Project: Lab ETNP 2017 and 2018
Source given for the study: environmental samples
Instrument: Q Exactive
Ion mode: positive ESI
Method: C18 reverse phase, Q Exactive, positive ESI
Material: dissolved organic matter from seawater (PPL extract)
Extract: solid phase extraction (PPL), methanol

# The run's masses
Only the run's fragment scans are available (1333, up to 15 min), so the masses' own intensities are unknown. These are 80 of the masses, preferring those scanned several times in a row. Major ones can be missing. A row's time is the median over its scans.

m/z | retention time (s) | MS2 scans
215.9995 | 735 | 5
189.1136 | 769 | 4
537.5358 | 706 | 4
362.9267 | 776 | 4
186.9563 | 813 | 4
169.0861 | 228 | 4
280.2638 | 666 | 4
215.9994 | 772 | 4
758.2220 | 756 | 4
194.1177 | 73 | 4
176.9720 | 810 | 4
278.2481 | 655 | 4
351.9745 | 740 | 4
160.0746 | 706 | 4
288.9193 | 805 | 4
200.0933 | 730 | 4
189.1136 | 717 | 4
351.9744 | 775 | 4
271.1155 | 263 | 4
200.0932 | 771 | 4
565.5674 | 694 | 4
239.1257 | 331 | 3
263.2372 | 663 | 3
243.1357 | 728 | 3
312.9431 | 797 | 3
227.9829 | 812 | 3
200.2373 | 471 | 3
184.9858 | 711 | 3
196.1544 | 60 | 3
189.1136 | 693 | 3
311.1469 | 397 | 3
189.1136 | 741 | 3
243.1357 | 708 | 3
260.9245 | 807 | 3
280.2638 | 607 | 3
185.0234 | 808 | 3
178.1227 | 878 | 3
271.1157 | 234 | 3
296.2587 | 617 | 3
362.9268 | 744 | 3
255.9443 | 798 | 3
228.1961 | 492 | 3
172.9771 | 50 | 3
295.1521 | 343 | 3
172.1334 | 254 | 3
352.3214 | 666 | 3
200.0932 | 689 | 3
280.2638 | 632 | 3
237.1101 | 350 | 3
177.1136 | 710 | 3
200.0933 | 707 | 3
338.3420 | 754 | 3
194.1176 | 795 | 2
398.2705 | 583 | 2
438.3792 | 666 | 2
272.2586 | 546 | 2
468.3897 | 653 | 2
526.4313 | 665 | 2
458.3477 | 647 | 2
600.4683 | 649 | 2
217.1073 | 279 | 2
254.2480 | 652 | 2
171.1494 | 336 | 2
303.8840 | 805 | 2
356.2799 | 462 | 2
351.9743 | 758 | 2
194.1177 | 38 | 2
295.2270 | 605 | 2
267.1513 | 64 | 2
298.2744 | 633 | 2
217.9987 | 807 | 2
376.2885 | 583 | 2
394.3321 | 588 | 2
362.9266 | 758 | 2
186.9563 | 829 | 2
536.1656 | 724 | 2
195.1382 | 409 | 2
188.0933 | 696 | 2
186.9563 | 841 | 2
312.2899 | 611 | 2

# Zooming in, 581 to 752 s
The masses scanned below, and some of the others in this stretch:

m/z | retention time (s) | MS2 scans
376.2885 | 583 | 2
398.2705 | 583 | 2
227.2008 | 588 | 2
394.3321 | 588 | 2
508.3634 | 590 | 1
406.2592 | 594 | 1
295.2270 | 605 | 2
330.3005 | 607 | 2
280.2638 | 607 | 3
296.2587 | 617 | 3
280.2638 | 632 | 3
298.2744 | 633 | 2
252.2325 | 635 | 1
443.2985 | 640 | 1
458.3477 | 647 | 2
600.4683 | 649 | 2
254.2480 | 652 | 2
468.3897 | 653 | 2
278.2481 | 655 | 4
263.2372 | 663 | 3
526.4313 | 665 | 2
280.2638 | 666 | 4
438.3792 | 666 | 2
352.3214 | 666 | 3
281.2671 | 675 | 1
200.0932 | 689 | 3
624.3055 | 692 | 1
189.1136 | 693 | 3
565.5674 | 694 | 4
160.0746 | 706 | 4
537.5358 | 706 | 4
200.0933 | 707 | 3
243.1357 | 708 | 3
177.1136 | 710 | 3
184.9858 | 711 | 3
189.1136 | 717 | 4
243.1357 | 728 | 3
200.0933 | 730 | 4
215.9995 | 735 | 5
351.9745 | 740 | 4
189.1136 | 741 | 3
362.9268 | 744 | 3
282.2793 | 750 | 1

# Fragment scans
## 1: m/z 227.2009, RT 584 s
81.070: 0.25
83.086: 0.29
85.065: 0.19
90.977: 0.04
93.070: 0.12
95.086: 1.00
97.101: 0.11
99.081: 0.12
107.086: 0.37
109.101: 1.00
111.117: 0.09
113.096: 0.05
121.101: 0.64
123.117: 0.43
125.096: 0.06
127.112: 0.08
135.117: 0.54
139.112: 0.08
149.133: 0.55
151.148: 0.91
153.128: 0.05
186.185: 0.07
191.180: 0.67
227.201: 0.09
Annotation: Fragment formulas: 151.148 C11H19+, 109.101 C8H13+, 95.086 C7H11+. Ion formula C14H27O2+; adduct and structure open. Confidence 1.00.

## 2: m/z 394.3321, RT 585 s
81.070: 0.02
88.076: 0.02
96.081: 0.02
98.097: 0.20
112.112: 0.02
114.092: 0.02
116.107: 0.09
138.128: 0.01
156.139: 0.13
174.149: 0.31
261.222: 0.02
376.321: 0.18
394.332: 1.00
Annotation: Fragment formulas: 174.149 C9H20NO2+, 98.097 C6H12N+. Likely formula C24H43NO3 ([M+H]+, ion C24H44NO3+). Confidence 0.90.

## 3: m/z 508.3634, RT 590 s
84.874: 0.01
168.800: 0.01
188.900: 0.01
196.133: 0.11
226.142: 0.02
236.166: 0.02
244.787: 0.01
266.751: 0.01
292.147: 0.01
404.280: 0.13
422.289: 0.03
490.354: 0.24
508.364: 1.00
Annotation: Neutral losses: H2O to 490.354. Tentative composition C29H50NO6+. Confidence 0.87.

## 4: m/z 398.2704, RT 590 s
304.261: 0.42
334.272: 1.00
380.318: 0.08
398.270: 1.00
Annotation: Peaks explained: 334.272 C19H37NNaO2+, 304.261 C18H35NNaO+. Tentative composition C20H41NNaO3S+. Confidence 0.52.

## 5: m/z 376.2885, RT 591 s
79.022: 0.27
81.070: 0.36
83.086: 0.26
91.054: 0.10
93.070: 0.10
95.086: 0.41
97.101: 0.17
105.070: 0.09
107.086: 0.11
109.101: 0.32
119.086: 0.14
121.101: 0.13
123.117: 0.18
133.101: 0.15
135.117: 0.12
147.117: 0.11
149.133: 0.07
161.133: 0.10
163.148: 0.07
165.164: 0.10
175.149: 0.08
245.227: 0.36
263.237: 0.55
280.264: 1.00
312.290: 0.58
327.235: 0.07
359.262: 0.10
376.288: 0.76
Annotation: Ranked ion formulas (unconfirmed): C20H42NO3S+, score 0.86. Top candidate: [M+H]+ of C20H41NO3S. If C20H42NO3S+: peaks explained: 312.290 C19H38NO2+, 280.264 C18H34NO+.

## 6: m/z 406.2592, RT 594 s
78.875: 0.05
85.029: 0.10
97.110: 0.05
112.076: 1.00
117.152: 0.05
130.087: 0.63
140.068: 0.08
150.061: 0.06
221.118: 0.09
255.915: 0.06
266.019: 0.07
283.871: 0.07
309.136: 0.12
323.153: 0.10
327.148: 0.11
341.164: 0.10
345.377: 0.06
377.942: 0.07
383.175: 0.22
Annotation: By mass alone: 130.087 C6H12NO2+, 112.076 C6H10NO+, 85.029 C4H5O2+. Ranked ion formulas (unconfirmed): C23H36NO5+, score 0.18.

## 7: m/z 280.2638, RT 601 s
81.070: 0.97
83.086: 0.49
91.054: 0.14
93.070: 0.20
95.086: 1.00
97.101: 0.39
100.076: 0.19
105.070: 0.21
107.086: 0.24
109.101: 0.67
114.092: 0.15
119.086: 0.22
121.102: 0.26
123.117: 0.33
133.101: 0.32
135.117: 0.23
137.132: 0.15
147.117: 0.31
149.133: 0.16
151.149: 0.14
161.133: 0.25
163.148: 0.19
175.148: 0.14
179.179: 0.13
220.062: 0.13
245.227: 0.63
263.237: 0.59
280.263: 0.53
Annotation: Assigned product ions: 109.101 C8H13+, 95.086 C7H11+, 81.070 C6H9+. Ion formula C18H34NO+; adduct and structure open. Confidence 0.99. Class: Fatty Acyls.

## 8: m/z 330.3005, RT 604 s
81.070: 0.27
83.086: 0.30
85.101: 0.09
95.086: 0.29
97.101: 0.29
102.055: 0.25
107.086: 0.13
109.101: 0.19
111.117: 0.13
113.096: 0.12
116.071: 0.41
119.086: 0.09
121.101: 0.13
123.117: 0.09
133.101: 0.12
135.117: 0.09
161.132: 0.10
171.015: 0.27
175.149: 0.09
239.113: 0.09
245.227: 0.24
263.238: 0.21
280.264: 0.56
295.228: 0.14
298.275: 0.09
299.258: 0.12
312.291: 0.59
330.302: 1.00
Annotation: Assigned product ions: 312.291 C19H38NO2+, 280.264 C18H34NO+, 116.071 C5H10NO2+, 97.101 C7H13+, 95.086 C7H11+, 83.086 C6H11+. Ion formula C19H40NO3+; adduct and structure open. Confidence 0.99.

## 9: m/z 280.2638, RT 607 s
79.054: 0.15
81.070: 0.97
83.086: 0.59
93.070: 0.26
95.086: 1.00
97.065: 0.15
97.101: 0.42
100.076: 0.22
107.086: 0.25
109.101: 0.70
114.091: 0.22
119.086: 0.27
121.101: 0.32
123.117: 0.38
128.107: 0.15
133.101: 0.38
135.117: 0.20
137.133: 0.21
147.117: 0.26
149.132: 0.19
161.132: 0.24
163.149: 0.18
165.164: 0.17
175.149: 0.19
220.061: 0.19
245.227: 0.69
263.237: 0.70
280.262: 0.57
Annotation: Ion formula C18H34NO+; adduct and structure open. Confidence 0.99. Class: Fatty Acyls.

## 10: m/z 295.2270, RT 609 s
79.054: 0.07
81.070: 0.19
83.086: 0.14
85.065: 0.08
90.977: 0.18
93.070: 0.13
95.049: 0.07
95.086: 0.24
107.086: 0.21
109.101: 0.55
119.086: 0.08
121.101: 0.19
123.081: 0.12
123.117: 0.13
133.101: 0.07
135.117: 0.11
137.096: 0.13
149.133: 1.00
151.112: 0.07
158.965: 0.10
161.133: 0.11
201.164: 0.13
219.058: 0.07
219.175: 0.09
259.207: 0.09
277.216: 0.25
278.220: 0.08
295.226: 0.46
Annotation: Fragments: 277.216 C18H29O2+, 149.133 C11H17+, 109.101 C8H13+. Ion formula C18H31O3+; adduct and structure open. Confidence 0.99.

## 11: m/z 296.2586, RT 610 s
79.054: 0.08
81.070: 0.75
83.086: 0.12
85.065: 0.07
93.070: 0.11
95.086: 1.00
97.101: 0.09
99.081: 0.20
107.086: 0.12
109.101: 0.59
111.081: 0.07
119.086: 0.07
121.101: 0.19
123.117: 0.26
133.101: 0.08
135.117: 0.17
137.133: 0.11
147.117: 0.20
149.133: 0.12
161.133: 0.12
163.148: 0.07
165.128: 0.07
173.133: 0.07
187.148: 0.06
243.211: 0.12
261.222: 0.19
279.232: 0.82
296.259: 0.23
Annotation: Assigned ions: 279.232 C18H31O2+, 109.101 C8H13+, 95.086 C7H11+, 81.070 C6H9+. Ion formula C18H34NO2+; adduct and structure open. Confidence 1.00.

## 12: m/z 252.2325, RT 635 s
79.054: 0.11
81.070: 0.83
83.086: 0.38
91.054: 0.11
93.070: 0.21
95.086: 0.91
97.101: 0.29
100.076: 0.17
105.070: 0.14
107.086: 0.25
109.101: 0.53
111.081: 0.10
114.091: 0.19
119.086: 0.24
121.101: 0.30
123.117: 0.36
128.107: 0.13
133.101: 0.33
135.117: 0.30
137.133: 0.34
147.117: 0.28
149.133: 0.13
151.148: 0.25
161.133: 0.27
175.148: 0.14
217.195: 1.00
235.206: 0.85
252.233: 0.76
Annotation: Neutral losses: NH3 to 235.206, H2O + NH3 to 217.195. Assigned ions: 217.195 C16H25+, 95.086 C7H11+. Likely formula C16H29NO ([M+H]+, ion C16H30NO+). Confidence 0.82. Class: Fatty Acyls.

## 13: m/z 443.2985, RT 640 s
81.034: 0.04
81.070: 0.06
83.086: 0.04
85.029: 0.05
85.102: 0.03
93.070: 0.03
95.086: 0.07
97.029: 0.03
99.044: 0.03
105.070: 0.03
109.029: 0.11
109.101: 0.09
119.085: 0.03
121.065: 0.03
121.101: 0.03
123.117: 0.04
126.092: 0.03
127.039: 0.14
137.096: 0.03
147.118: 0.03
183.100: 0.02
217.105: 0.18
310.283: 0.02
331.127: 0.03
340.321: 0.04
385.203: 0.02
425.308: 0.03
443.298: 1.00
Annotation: Likely formula C22H44O7 ([M+Na]+, ion C22H44NaO7+). This ion alone may not settle the call. Confidence 0.78.

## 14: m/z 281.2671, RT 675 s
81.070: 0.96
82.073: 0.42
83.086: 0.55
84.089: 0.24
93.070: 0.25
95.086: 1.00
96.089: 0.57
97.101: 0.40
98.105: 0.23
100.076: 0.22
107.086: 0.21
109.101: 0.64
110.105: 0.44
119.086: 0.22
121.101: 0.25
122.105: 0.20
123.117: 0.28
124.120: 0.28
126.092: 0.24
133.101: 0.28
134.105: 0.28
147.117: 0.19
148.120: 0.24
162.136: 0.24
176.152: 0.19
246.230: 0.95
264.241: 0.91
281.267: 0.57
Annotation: Neutral losses: NH3 to 264.241, H2O + NH3 to 246.230. A weak lead: FA 18:2 amide, C18H33NO, [M+H]+. What was isolated is the M+1 isotope of that ion. Confidence 0.62.

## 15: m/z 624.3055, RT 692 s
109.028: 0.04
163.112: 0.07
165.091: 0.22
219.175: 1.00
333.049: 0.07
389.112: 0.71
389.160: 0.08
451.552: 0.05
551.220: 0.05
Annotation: By mass alone: 165.091 C10H13O2+, 163.112 C11H15O+.

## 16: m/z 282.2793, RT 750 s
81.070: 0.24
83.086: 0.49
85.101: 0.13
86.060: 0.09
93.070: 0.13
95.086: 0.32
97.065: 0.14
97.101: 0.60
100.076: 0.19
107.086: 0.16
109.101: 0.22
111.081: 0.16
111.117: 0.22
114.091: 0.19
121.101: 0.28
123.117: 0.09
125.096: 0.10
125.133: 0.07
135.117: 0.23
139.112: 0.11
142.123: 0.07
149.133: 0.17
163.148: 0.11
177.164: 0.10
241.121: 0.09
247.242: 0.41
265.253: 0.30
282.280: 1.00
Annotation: Neutral losses: NH3 to 265.253, H2O + NH3 to 247.242. Assigned ions: 247.242 C18H31+, 97.101 C7H13+, 95.086 C7H11+, 83.086 C6H11+. A weak lead: FA 18:1 amide, C18H35NO, [M+H]+. Confidence 0.52.

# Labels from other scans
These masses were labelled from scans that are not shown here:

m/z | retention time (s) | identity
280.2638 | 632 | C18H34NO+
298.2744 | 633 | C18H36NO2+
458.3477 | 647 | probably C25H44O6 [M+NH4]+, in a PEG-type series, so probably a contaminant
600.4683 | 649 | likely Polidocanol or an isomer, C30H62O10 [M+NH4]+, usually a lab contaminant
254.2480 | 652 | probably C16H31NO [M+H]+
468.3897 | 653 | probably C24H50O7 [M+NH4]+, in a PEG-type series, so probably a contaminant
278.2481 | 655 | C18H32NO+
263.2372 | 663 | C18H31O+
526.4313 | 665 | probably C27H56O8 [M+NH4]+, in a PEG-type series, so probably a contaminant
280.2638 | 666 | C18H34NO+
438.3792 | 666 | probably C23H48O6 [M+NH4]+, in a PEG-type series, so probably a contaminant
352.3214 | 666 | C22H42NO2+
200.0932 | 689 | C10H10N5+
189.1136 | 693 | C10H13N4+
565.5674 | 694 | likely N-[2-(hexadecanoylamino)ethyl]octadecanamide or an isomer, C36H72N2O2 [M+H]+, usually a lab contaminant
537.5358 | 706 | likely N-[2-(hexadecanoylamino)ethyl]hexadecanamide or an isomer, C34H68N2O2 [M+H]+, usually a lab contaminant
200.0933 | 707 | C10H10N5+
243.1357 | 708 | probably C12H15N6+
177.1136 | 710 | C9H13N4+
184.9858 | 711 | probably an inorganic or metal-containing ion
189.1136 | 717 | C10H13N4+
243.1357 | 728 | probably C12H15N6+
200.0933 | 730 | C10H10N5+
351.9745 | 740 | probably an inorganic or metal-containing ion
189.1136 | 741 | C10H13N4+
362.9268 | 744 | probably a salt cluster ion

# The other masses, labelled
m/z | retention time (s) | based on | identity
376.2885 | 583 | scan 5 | no label
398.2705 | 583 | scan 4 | tentatively C20H41NNaO3S+
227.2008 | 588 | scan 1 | C14H27O2+
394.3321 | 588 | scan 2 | probably C24H43NO3 [M+H]+
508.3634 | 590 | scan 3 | tentatively C29H50NO6+
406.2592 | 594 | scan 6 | no label
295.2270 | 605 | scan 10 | C18H31O3+
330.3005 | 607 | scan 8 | C19H40NO3+
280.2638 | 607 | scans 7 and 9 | C18H34NO+
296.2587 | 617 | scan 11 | C18H34NO2+
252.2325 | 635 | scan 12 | probably C16H29NO [M+H]+
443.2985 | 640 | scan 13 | probably C22H44O7 [M+Na]+
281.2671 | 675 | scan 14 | perhaps an isotope peak of C18H34NO+
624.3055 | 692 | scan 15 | no label
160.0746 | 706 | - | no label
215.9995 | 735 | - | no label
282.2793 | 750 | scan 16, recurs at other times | tentatively FA 18:1 amide, C18H35NO [M+H]+, usually a lab contaminant (perhaps background, or a peak's tail)